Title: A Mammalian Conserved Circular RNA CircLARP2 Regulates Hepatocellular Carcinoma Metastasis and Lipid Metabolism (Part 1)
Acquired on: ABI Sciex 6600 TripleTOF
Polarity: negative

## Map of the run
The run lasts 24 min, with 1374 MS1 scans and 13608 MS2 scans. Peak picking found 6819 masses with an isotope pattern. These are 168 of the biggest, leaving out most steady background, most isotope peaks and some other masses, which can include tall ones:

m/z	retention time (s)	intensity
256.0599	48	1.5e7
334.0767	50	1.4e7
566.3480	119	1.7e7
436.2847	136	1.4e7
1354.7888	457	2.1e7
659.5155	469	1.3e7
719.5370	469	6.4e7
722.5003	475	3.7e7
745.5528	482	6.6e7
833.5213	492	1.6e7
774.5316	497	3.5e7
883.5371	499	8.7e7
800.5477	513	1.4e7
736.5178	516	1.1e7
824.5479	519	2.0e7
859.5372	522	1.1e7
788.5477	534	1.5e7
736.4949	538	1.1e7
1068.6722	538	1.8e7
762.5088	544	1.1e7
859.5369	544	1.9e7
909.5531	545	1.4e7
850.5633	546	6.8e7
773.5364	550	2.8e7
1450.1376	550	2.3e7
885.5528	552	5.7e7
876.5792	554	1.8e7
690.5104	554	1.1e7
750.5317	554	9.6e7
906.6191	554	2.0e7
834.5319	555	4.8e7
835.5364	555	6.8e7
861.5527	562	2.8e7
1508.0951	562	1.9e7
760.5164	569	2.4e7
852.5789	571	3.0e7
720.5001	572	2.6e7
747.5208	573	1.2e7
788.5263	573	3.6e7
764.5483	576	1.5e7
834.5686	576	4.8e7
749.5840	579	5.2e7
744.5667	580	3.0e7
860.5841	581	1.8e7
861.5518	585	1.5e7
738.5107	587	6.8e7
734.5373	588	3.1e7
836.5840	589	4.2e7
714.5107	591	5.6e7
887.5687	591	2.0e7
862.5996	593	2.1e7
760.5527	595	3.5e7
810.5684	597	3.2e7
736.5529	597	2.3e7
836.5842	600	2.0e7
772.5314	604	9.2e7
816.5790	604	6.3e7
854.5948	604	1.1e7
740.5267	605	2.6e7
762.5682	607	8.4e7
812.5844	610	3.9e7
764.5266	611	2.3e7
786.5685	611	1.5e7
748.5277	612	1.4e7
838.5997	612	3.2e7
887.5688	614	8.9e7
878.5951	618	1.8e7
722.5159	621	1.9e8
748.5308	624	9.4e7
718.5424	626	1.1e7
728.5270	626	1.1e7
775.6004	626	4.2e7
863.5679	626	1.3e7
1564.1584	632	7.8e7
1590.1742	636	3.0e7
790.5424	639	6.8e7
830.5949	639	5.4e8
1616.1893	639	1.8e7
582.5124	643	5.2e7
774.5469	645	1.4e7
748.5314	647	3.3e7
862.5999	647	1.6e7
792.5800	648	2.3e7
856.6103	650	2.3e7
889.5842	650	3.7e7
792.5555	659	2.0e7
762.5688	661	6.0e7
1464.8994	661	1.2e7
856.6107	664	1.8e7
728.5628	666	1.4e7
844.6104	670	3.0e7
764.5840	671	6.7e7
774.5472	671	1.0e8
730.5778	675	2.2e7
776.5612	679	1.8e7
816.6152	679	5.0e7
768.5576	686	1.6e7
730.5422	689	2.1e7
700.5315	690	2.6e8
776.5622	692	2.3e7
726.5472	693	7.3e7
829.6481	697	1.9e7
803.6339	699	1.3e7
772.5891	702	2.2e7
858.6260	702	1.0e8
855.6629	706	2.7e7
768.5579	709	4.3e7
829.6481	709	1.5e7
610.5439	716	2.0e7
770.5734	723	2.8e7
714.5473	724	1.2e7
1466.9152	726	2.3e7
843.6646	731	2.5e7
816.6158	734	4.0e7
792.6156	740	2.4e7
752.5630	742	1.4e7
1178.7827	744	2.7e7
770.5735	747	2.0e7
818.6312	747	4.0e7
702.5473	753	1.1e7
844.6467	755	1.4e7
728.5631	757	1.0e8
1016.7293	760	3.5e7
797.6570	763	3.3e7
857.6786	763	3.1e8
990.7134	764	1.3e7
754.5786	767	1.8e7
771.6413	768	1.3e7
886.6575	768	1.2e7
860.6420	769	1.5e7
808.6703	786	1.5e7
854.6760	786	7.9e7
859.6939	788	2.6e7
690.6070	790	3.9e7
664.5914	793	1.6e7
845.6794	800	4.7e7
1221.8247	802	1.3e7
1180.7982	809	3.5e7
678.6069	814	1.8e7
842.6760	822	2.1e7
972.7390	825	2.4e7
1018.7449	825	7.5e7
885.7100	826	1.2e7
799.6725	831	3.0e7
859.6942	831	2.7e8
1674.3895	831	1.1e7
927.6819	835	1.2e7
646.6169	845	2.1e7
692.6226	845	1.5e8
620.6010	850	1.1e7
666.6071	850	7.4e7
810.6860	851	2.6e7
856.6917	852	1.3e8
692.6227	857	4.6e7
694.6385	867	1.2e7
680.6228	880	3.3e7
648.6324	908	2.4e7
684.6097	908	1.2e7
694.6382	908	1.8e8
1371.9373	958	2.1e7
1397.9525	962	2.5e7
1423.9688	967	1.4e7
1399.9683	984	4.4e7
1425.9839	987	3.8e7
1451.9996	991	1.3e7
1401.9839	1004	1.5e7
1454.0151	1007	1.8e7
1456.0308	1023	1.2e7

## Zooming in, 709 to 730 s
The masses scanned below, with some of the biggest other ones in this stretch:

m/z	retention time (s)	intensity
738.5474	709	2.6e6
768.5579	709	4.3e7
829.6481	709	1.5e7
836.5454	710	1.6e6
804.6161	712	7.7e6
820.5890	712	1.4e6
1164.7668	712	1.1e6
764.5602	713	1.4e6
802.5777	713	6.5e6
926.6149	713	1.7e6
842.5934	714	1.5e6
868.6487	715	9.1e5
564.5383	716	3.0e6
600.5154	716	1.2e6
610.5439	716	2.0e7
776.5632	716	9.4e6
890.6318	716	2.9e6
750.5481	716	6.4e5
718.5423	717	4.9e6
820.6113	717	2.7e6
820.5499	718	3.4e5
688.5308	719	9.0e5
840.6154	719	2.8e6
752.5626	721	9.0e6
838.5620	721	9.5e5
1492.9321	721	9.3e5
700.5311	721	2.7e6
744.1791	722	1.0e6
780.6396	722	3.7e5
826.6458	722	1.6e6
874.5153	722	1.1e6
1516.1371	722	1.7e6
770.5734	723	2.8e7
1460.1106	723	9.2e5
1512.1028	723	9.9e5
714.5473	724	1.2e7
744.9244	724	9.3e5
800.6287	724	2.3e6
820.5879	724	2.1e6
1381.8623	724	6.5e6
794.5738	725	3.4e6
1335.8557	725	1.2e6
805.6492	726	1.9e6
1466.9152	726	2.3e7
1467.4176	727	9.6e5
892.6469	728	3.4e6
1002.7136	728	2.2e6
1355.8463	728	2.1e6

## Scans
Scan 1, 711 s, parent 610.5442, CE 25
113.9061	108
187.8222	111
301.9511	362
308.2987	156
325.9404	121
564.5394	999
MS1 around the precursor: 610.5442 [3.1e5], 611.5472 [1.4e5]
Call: Composition C37H72NO5-; not identified further. Likely class: Sphingolipids.
Annotated peaks:
- 564.5394 C36H70NO3-

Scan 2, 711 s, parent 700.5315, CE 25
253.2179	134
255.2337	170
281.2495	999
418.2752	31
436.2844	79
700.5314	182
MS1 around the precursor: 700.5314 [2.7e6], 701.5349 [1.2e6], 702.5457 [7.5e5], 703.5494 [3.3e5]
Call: Ion C39H75NO7P-, likely [M-H]- of C39H76NO7P; structure open. Likely class: Glycerophospholipids.
Annotated peaks:
- 700.5314 precursor
- 436.2844 C21H43NO6P-
- 281.2495 C18H33O2-
- 255.2337 C16H31O2-
- 253.2179 C16H29O2-

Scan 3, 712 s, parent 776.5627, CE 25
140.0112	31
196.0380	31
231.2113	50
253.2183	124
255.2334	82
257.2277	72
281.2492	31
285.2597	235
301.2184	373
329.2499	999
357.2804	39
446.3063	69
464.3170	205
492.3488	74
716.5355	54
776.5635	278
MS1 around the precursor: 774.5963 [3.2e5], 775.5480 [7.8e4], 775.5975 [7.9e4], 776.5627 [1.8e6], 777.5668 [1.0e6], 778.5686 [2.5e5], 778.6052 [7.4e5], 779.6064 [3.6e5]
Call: Ion C45H79NO7P-, likely [M-H]- of C45H80NO7P; structure open. Likely class: Glycerophospholipids.
Annotated peaks:
- 776.5635 precursor
- 492.3488 C25H51NO6P-
- 464.3170 C23H47NO6P-
- 446.3063 C23H45NO5P-
- 329.2499 C22H33O2-
- 301.2184 C20H29O2-
- 285.2597 C21H33-
- 257.2277 C19H29-
- 255.2334 C16H31O2-
- 253.2183 C16H29O2-

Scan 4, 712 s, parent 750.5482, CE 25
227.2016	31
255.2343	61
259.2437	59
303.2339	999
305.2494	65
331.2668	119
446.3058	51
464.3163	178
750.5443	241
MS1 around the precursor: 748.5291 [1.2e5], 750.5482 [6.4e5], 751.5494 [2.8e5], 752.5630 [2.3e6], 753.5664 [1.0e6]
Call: Ion C43H77NO7P-, likely [M-H]- of C43H78NO7P; structure open. Likely class: Glycerophospholipids.
Annotated peaks:
- 750.5443 precursor
- 464.3163 C23H47NO6P-
- 446.3058 C23H45NO5P-
- 305.2494 C20H33O2-
- 303.2339 C20H31O2-
- 259.2437 C19H31-
- 255.2343 C16H31O2-

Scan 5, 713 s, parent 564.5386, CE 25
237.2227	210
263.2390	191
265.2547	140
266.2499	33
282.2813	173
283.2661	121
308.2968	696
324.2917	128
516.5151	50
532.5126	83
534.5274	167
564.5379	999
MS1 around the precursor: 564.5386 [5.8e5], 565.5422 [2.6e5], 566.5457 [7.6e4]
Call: Comes out with scan 1, and together they fit one molecule, C36H71NO3, as [M+HCOO]- there and [M-H]- here. Lipid Cer 36:1;O2 (C36H71NO3, [M-H]-), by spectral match. Compound class: ceramide.
Annotated peaks:
- 564.5379 precursor
- 534.5274 C35H68NO2-
- 532.5126 C35H66NO2-
- 324.2917 C20H38NO2-
- 308.2968 C20H38NO-
- 282.2813 C18H36NO-
- 265.2547 C18H33O-
- 263.2390 C18H31O-
- 237.2227 C16H29O-

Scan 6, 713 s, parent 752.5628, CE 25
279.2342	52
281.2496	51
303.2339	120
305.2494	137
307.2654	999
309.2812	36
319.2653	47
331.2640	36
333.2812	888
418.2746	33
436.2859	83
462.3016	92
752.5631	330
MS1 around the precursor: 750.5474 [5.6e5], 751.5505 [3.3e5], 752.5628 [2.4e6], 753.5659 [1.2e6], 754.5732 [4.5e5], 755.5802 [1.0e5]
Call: Ion C43H79NO7P-, likely [M-H]- of C43H80NO7P; structure open. Likely class: Glycerophospholipids.
Annotated peaks:
- 752.5631 precursor
- 462.3016 C23H45NO6P-
- 436.2859 C21H43NO6P-
- 333.2812 C22H37O2-
- 319.2653 C21H35O2-
- 307.2654 C20H35O2-
- 305.2494 C20H33O2-
- 303.2339 C20H31O2-
- 281.2496 C18H33O2-
- 279.2342 C18H31O2-

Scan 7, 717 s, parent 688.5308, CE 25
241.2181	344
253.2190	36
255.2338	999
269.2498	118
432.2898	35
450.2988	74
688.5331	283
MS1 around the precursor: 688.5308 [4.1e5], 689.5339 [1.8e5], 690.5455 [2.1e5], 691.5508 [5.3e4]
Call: Ion C38H75NO7P-, likely [M-H]- of C38H76NO7P; structure open. Likely class: Glycerophospholipids.
Annotated peaks:
- 688.5331 precursor
- 269.2498 C17H33O2-
- 255.2338 C16H31O2-
- 241.2181 C15H29O2-

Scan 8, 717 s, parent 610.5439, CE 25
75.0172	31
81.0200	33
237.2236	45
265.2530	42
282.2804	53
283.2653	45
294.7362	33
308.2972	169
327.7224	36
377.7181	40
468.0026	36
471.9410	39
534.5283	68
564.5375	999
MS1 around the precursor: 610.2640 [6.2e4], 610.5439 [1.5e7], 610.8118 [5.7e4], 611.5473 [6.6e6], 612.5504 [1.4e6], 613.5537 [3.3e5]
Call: Comes out with scan 5, and the two masses fit one molecule, C36H71NO3, as [M-H]- there and [M+HCOO]- here. So this ion is probably C37H72NO5-.
Annotated peaks:
- 564.5375 C36H70NO3-
- 534.5283 C35H68NO2-
- 308.2972 C20H38NO-
- 283.2653 C18H35O2-
- 282.2804 C18H36NO-
- 237.2236 C16H29O-

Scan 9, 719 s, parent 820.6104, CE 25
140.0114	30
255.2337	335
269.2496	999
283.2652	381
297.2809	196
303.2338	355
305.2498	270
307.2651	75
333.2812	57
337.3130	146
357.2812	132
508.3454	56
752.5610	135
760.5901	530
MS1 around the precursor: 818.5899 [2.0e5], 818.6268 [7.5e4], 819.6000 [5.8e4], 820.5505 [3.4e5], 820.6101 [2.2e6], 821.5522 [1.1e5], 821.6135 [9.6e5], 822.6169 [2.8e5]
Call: PC 35:0, C43H86NO8P, [M+HCOO]-; phosphatidylcholine by its class-specific fragments.
Annotated peaks:
- 760.5901 C42H83NO8P-
- 752.5610 C43H79NO7P-
- 357.2812 C24H37O2-
- 337.3130 C22H41O2-
- 333.2812 C22H37O2-
- 307.2651 C20H35O2-
- 305.2498 C20H33O2-
- 303.2338 C20H31O2-
- 297.2809 C19H37O2-
- 283.2652 C18H35O2-
- 269.2496 C17H33O2-
- 255.2337 C16H31O2-

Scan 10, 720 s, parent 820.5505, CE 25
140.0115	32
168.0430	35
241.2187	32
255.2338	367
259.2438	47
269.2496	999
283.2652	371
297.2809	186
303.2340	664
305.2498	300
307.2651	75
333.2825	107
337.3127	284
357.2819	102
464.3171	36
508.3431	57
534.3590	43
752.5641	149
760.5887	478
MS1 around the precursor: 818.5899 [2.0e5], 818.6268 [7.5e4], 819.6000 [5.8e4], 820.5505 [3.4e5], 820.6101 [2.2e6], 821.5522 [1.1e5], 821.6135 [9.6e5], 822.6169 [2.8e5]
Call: Best ion formula, uncertain: C44H80NNaO9P-. Another ion of the same compound would help confirm this. The spectrum may be mixed.
Annotated peaks:
- 752.5641 C43H79NO7P-
- 534.3590 C27H53NO7P-
- 357.2819 C24H37O2-
- 337.3127 C22H41O2-
- 307.2651 C20H35O2-
- 305.2498 C20H33O2-
- 303.2340 C20H31O2-
- 297.2809 C19H37O2-
- 283.2652 C18H35O2-
- 269.2496 C17H33O2-
- 259.2438 C19H31-
- 255.2338 C16H31O2-

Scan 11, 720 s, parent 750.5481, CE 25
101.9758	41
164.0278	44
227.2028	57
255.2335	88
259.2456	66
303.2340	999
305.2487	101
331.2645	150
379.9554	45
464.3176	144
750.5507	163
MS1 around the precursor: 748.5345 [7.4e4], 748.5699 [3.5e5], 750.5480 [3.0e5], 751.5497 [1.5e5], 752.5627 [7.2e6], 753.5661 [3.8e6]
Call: Likely the lipid PE O-38:5 (C43H78NO7P, [M-H]-).
Annotated peaks:
- 750.5507 precursor
- 331.2645 C22H35O2-
- 305.2487 C20H33O2-
- 303.2340 C20H31O2-
- 255.2335 C16H31O2-
- 227.2028 C14H27O2-

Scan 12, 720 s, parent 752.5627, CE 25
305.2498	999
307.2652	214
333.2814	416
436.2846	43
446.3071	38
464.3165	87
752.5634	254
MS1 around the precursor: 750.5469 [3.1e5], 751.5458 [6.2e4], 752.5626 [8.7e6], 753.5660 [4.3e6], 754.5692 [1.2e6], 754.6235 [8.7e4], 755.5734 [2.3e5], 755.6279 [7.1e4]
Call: Ion C43H79NO7P-, likely [M-H]- of C43H80NO7P; structure open. Likely class: Glycerophospholipids.
Annotated peaks:
- 752.5634 precursor
- 464.3165 C23H47NO6P-
- 436.2846 C21H43NO6P-
- 333.2814 C22H37O2-
- 307.2652 C20H35O2-
- 305.2498 C20H33O2-

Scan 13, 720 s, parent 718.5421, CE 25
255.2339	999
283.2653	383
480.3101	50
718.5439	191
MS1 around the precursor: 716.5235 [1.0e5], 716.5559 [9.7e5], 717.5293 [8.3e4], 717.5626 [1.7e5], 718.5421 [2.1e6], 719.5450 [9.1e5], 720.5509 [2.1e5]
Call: phosphatidylethanolamine; PE 16:0_18:0; C39H78NO8P; [M-H]-.
Annotated peaks:
- 718.5439 precursor
- 480.3101 C23H47NO7P-
- 283.2653 C18H35O2-
- 255.2339 C16H31O2-

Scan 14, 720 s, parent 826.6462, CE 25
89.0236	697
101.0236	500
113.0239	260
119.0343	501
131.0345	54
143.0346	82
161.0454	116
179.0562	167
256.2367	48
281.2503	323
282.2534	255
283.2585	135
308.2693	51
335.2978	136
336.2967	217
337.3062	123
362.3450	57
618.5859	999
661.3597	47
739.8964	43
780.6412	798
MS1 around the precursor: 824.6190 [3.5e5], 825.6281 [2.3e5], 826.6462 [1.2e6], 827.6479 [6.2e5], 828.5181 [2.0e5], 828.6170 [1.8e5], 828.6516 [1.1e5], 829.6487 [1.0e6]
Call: Composition C47H88NO10-; not identified further.

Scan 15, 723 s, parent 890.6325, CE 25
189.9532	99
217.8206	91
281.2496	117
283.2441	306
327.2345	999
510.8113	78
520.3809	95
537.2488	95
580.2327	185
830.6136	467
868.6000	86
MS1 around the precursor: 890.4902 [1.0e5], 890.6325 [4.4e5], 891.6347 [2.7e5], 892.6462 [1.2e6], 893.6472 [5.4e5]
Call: A weak lead: PC O-42:7, C50H88NO7P, [M+HCOO]-.
Annotated peaks:
- 520.3809 C34H50NO3-
- 327.2345 C22H31O2-
- 283.2441 C21H31-
- 281.2496 C18H33O2-

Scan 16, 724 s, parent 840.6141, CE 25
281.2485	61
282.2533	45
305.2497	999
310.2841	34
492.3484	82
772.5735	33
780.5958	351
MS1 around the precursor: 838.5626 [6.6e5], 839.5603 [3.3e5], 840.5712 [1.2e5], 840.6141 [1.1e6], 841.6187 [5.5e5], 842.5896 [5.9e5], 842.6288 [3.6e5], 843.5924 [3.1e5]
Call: Ion C47H87NO9P-, likely [M+HCOO]- of C46H86NO7P; structure open. Likely class: Glycerophospholipids.
Annotated peaks:
- 780.5958 C45H83NO7P-
- 492.3484 C25H51NO6P-
- 305.2497 C20H33O2-
- 281.2485 C18H33O2-

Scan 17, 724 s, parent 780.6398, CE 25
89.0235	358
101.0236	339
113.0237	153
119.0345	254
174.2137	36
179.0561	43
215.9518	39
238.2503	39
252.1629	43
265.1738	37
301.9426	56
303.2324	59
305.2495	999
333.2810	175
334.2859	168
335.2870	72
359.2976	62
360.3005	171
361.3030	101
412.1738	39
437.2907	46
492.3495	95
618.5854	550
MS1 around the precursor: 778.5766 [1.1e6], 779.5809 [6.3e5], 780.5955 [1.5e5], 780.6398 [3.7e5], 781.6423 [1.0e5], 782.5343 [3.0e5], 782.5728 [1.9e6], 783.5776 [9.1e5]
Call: Ion C46H86NO8-, likely [M-H]- of C46H87NO8; structure open. This scan alone may not settle the call.
Annotated peaks:
- 618.5854 C40H76NO3-
- 359.2976 C24H39O2-
- 333.2810 C22H37O2-
- 305.2495 C20H33O2-
- 179.0561 C6H11O6-
- 119.0345 C4H7O4-

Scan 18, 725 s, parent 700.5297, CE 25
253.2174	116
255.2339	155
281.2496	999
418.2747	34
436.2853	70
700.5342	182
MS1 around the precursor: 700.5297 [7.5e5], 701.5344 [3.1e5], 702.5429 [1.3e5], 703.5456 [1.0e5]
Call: Ion C39H75NO7P-, likely [M-H]- of C39H76NO7P; structure open. Likely class: Glycerophospholipids.
Annotated peaks:
- 700.5342 precursor
- 436.2853 C21H43NO6P-
- 281.2496 C18H33O2-
- 255.2339 C16H31O2-
- 253.2174 C16H29O2-

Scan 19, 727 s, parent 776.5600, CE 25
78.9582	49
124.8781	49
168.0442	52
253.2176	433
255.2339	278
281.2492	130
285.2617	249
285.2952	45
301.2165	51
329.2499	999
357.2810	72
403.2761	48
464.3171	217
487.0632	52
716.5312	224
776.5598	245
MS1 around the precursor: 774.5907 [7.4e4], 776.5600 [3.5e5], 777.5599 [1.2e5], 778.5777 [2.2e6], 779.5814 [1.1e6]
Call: Ion C45H79NO7P-, likely [M-H]- of C45H80NO7P; structure open. Likely class: Glycerophospholipids.
Annotated peaks:
- 776.5598 precursor
- 464.3171 C23H47NO6P-
- 357.2810 C24H37O2-
- 329.2499 C22H33O2-
- 281.2492 C18H33O2-
- 255.2339 C16H31O2-
- 253.2176 C16H29O2-
- 168.0442 C4H11NO4P-

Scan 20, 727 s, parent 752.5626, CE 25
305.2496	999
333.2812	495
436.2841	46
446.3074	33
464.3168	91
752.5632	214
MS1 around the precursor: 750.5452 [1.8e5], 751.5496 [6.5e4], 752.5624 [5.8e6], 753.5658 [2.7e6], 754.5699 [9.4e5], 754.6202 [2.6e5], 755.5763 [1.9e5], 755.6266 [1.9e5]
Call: Ion C43H79NO7P-, likely [M-H]- of C43H80NO7P; structure open. Likely class: Glycerophospholipids.
Annotated peaks:
- 752.5632 precursor
- 464.3168 C23H47NO6P-
- 436.2841 C21H43NO6P-
- 333.2812 C22H37O2-
- 305.2496 C20H33O2-

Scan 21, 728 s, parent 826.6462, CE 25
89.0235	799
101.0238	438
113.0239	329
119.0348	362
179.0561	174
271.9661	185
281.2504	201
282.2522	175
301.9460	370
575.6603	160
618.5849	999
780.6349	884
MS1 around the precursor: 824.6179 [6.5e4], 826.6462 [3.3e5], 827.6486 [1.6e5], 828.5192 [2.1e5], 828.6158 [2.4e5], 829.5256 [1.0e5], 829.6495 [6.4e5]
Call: Comes out with scan 17, and the two masses fit one molecule, C46H87NO8, as [M-H]- there and [M+HCOO]- here. The ion is then C47H88NO10-.

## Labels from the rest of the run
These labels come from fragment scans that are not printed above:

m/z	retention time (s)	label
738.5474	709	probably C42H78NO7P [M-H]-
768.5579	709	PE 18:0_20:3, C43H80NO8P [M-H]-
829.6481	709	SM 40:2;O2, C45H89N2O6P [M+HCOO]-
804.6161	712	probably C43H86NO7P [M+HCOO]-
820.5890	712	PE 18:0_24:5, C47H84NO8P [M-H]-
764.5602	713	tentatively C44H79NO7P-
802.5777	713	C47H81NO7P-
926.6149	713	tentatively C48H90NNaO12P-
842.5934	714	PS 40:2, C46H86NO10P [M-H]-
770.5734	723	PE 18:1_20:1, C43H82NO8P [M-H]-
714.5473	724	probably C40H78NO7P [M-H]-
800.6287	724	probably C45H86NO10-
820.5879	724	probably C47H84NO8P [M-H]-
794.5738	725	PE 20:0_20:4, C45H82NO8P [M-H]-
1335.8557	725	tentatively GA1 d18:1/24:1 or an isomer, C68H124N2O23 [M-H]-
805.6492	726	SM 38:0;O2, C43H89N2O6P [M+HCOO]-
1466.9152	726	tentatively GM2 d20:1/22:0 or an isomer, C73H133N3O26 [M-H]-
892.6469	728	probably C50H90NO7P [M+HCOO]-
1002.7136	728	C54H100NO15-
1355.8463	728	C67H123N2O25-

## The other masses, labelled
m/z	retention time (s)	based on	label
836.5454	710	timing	probably [M-H+HCOONa]- of the molecule that gives 768.5579 (PE 18:0_20:3)
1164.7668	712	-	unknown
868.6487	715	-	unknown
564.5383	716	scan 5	putatively Cer 36:1;O2, C36H71NO3 [M-H]-
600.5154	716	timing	probably [M+Cl]- of the molecule that gives 564.5383 (putatively Cer 36:1;O2)
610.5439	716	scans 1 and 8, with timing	probably [M+HCOO]- of the molecule that gives 564.5383 (putatively Cer 36:1;O2)
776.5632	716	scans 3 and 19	probably C45H80NO7P [M-H]-
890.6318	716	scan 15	tentatively PC O-42:7, C50H88NO7P [M+HCOO]-
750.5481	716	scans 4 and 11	likely PE O-38:5, C43H78NO7P [M-H]-
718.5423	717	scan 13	PE 16:0_18:0, C39H78NO8P [M-H]-
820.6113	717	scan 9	PC 35:0, C43H86NO8P [M+HCOO]-
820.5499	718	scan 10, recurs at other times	tentatively C44H80NNaO9P- (the spectrum may be mixed) (perhaps background, or a peak's tail)
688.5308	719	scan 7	probably C38H76NO7P [M-H]-
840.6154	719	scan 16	probably C46H86NO7P [M+HCOO]-
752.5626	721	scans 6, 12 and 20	probably C43H80NO7P [M-H]-
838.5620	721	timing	probably [M-H+HCOONa]- of the molecule that gives 770.5734 (PE 18:1_20:1)
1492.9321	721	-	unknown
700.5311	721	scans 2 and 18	probably C39H76NO7P [M-H]-
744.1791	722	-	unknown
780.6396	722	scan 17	probably C46H87NO8 [M-H]-
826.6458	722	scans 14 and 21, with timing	probably [M+HCOO]- of the molecule that gives 780.6396 (C46H87NO8)
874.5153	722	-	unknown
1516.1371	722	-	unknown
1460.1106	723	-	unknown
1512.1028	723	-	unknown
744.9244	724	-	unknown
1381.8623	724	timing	probably [M+HCOO]- of the molecule that gives 1335.8557 (tentatively GA1 d18:1/24:1 or an isomer)
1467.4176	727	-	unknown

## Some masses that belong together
- At 709 s, 2 masses probably come from one molecule, PE 18:0_20:3 (C43H80NO8P): 768.5579 [M-H]- and 836.5454 [M-H+HCOONa]-.
- At 716 s, 3 masses probably come from one molecule, putatively Cer 36:1;O2 (C36H71NO3): 564.5383 [M-H]-, 610.5439 [M+HCOO]- and 600.5154 [M+Cl]-.
- At 722 s, 2 masses probably come from one molecule, C46H87NO8: 780.6396 [M-H]- and 826.6458 [M+HCOO]-.
- At 723 s, 2 masses probably come from one molecule, PE 18:1_20:1 (C43H82NO8P): 770.5734 [M-H]- and 838.5620 [M-H+HCOONa]-.
- At 725 s, 2 masses probably come from one molecule, tentatively GA1 d18:1/24:1 or an isomer (C68H124N2O23): 1335.8557 [M-H]- and 1381.8623 [M+HCOO]-.